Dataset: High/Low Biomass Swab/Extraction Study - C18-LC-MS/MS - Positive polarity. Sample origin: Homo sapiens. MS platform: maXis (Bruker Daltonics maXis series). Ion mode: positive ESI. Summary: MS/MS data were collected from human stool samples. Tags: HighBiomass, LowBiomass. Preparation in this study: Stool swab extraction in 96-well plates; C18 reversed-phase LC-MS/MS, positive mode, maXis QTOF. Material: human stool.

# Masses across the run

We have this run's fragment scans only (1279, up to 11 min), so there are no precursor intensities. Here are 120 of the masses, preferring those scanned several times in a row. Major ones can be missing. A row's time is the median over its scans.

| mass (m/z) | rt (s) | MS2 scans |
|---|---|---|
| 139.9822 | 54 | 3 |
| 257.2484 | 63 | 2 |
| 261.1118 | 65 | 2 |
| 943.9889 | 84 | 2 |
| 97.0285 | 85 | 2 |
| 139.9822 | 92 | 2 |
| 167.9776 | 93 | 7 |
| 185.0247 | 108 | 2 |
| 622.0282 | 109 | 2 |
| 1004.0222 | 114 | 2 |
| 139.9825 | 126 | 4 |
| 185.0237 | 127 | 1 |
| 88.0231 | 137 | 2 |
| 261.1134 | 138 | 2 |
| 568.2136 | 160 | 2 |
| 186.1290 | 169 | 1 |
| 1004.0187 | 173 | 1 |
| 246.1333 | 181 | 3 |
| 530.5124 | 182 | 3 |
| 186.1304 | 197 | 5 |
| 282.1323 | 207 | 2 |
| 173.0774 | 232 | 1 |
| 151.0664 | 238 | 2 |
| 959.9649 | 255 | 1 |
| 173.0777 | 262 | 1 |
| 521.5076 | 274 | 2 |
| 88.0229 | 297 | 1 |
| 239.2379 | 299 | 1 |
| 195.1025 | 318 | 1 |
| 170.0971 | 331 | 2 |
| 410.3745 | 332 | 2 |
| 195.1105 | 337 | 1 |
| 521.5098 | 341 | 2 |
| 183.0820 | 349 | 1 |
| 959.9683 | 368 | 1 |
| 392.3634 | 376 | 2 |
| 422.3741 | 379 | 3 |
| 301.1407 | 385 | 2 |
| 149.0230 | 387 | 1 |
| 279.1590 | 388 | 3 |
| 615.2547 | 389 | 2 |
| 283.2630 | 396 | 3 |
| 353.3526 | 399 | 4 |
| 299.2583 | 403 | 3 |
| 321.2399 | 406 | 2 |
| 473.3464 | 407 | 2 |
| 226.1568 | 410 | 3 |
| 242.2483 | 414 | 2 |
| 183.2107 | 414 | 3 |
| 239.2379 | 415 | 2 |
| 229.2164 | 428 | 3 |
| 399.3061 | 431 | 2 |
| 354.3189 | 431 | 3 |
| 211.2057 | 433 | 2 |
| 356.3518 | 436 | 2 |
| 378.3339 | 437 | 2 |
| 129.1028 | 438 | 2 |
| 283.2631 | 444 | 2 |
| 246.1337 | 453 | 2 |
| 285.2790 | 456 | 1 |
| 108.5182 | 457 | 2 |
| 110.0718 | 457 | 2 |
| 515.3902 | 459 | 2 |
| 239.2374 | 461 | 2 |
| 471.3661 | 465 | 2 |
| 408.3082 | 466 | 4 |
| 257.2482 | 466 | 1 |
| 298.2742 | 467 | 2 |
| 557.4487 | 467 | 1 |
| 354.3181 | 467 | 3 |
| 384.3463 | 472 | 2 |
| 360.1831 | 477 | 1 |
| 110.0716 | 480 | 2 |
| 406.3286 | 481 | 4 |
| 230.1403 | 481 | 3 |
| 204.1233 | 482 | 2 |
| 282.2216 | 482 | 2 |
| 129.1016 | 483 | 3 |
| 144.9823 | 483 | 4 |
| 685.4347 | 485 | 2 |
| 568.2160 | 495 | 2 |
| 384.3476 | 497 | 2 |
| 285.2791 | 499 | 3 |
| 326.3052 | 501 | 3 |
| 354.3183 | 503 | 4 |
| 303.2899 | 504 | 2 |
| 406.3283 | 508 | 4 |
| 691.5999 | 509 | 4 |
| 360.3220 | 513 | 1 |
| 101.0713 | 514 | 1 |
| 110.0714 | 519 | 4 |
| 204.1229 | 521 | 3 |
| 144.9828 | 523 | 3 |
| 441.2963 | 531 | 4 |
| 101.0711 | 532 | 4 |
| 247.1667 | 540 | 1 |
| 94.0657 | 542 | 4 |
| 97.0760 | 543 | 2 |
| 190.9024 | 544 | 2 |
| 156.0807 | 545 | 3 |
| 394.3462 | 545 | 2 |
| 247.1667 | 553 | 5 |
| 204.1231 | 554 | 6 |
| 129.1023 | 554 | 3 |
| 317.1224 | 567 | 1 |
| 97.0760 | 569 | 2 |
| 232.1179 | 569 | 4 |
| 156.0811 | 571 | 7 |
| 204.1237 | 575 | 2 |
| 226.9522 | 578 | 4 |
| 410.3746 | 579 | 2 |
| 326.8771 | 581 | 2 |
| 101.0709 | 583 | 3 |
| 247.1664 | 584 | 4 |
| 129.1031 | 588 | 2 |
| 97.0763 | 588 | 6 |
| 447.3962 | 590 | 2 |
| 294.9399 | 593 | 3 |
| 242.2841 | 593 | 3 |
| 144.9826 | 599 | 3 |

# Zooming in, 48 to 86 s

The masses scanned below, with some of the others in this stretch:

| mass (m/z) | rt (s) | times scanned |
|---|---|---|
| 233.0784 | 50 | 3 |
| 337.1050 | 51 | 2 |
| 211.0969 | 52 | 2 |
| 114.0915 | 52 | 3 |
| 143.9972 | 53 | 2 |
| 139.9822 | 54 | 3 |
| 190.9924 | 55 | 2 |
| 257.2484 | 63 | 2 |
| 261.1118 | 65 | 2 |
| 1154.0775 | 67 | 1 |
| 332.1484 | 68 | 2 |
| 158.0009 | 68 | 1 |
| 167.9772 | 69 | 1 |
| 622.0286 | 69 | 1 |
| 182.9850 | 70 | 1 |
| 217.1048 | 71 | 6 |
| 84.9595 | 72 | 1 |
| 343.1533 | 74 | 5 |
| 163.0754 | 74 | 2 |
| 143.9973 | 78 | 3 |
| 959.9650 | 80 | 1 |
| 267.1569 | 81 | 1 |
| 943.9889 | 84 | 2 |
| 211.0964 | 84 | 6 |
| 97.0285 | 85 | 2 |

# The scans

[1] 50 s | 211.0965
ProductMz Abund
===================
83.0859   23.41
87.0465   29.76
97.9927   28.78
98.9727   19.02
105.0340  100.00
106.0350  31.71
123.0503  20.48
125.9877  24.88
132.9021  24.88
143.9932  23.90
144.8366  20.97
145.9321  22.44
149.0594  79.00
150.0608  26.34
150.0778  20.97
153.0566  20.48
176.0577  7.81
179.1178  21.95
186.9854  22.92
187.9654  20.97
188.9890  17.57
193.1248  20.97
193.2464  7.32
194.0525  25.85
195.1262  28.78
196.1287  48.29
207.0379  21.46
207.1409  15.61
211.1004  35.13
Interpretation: Tentative composition C11H15O4+. Much of the strong signal is not assigned to this ion.

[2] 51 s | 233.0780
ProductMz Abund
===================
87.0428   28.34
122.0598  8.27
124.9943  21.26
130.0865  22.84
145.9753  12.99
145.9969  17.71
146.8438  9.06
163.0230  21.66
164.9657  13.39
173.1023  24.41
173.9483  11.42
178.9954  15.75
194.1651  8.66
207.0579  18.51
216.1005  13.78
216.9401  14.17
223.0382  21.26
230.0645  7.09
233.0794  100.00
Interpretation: Tentative composition C11H14NaO4+. Another ion of the same compound would help confirm this. Much of the strong signal is not assigned to this ion.

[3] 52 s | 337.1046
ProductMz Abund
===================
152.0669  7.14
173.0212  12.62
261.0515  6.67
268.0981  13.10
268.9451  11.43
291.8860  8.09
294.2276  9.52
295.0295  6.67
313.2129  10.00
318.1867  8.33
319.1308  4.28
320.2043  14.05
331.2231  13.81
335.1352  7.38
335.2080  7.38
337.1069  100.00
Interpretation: Tentative composition C18H18NaO5+. Another ion of the same compound would help confirm this.

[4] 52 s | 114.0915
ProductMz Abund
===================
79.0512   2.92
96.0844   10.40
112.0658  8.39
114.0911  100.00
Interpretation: Ion formula C6H12NO+; adduct and structure open.

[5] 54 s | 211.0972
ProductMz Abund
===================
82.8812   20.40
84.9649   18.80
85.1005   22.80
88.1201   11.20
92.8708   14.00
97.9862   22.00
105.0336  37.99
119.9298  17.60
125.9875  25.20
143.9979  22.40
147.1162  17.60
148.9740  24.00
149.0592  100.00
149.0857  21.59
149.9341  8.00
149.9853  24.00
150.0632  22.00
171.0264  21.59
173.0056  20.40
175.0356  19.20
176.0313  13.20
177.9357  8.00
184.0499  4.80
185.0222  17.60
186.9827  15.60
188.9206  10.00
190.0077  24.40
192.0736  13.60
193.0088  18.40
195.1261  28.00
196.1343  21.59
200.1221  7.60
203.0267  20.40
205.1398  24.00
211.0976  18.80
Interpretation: Tentative composition C11H15O4+. Much of the strong signal is not assigned to this ion.

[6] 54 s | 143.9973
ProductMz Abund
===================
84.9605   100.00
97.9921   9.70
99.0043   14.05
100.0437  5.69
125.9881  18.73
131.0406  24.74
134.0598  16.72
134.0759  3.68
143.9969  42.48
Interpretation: Tentative formulas, best first: C3H8Cl2NO+, score 0.13. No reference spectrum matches.

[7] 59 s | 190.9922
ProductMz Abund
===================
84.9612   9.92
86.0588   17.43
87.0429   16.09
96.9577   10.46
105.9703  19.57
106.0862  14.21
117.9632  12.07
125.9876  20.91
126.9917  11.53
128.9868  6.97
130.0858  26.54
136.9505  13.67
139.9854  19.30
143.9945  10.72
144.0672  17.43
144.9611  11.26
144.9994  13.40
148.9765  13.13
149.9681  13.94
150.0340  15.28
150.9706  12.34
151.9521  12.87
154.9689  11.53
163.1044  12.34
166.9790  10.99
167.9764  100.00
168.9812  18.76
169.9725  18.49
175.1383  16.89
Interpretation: No formula scored well. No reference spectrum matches.

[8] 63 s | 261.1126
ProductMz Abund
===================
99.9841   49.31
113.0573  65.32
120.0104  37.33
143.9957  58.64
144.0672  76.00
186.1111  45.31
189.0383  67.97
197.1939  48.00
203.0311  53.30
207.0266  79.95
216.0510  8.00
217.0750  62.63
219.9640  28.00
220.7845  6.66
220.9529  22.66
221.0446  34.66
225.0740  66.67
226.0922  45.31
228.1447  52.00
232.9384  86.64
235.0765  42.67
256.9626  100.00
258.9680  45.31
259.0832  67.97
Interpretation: Tentative composition C13H18NaO4+. Another ion of the same compound would help confirm this. Much of the strong signal is not assigned to this ion.

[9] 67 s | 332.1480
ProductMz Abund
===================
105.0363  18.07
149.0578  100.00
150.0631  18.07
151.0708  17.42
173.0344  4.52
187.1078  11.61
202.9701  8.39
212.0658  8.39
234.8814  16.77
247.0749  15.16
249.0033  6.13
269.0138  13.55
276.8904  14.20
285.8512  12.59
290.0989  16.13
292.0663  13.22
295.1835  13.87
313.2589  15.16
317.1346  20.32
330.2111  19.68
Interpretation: Tentative composition C18H22NO5+. A better scan would help confirm this. Much of the strong signal is not assigned to this ion.

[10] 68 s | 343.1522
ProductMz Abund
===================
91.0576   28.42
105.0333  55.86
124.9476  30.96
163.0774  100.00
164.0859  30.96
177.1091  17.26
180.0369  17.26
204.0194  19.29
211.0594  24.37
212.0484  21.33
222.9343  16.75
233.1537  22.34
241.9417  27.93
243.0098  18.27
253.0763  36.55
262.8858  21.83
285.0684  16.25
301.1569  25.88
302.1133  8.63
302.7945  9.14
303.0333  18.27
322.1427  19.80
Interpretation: Tentative composition C20H23O5+. A better scan would help confirm this. Much of the strong signal is not assigned to this ion.

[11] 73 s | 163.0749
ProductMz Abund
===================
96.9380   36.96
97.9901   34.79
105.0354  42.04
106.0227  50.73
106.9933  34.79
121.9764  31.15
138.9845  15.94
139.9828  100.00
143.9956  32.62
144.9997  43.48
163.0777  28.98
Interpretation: Tentative composition C10H11O2+. A better scan would help confirm this. Much of the strong signal is not assigned to this ion.

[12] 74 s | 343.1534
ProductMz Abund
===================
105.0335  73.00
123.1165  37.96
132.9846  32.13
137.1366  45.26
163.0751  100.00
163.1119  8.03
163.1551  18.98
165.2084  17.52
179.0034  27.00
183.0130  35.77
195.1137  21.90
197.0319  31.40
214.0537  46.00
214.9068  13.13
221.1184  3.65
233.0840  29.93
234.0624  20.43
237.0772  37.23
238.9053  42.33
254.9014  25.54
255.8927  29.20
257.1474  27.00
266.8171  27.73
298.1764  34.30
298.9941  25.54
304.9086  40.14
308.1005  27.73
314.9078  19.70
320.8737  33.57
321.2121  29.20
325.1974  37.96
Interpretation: Tentative composition C20H23O5+. A better scan would help confirm this. Much of the strong signal is not assigned to this ion.

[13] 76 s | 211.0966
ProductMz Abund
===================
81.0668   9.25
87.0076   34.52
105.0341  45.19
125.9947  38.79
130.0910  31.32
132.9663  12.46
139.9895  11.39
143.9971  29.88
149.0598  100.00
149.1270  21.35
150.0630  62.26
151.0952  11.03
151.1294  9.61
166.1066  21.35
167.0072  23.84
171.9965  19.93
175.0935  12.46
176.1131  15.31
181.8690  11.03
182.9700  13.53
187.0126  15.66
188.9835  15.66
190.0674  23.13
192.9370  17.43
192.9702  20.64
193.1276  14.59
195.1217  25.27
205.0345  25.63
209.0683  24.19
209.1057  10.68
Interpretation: Tentative composition C11H15O4+. Much of the strong signal is not assigned to this ion.

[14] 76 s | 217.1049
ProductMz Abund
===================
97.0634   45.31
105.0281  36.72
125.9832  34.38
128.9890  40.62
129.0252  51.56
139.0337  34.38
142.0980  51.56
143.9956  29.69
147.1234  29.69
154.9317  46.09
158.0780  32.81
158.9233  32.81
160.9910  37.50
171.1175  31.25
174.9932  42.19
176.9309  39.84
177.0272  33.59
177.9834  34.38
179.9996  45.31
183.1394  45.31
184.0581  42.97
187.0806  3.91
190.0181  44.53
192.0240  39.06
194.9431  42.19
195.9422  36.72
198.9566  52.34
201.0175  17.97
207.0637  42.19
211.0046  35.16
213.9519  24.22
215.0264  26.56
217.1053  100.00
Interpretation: Low-mass fragments fit 171.1175 C13H15+. No formula scored well. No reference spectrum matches.

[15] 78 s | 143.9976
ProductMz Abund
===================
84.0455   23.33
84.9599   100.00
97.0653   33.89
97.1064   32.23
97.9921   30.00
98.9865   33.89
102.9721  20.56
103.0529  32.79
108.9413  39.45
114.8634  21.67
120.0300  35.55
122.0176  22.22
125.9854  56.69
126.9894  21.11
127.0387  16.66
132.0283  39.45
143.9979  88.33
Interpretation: Likely inorganic or metal-containing ion. A better scan would help confirm this. (p = 0.70)

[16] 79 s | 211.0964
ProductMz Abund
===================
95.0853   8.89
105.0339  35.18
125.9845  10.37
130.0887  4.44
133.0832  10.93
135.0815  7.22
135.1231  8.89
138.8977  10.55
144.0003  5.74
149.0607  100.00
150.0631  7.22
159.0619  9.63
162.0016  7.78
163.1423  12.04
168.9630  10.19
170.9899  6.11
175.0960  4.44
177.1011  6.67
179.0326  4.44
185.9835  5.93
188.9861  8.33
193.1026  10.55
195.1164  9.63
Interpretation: [M+H]+ of C11H14O4; best candidate, uncertain: 2-(2-Hydroxyethoxy)ethyl benzoate, O=C(OCCOCCO)c1ccccc1. (p = 0.58).
Candidates for C11H14O4 [M+H]+, with the chance of each: 2-(2-Hydroxyethoxy)ethyl benzoate, O=C(OCCOCCO)c1ccccc1: 0.58; none of these: 0.42
Peaks: 95.0853 = C7H11+; 105.0339 = C7H5O+; 135.0815 = C9H11O+; 149.0607 = C9H9O2+

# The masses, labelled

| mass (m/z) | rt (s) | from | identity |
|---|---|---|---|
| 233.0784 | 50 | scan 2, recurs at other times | tentatively C11H14NaO4+ (the spectrum may be mixed) (perhaps background, or a peak's tail) |
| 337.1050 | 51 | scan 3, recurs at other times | tentatively C18H18NaO5+ (perhaps background, or a peak's tail) |
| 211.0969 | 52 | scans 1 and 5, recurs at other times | tentatively C11H15O4+ (the spectrum may be mixed) (perhaps background, or a peak's tail) |
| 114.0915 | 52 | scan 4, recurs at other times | probably C6H12NO+ (perhaps background, or a peak's tail) |
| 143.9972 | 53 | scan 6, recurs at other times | unlabelled (perhaps background, or a peak's tail) |
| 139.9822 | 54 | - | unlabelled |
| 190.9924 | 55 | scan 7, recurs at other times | unlabelled (perhaps background, or a peak's tail) |
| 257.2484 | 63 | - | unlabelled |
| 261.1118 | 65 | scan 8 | tentatively C13H18NaO4+ (the spectrum may be mixed) |
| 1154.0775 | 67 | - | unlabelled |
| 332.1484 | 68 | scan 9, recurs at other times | tentatively C18H22NO5+ (the spectrum may be mixed) (perhaps background, or a peak's tail) |
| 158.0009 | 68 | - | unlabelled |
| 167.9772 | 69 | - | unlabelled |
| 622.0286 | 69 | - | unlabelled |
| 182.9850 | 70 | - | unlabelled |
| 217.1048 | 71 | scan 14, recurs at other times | unlabelled (perhaps background, or a peak's tail) |
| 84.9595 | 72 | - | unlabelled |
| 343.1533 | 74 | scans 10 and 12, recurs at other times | tentatively C20H23O5+ (the spectrum may be mixed) (perhaps background, or a peak's tail) |
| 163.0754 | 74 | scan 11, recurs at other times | tentatively C10H11O2+ (the spectrum may be mixed) (perhaps background, or a peak's tail) |
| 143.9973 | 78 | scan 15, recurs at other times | probably an inorganic or metal-containing ion (perhaps background, or a peak's tail) |
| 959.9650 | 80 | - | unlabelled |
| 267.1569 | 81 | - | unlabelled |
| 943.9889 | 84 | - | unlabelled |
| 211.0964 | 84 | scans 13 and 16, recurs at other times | tentatively 2-(2-Hydroxyethoxy)ethyl benzoate, C11H14O4 [M+H]+, usually a lab contaminant (perhaps background, or a peak's tail) |
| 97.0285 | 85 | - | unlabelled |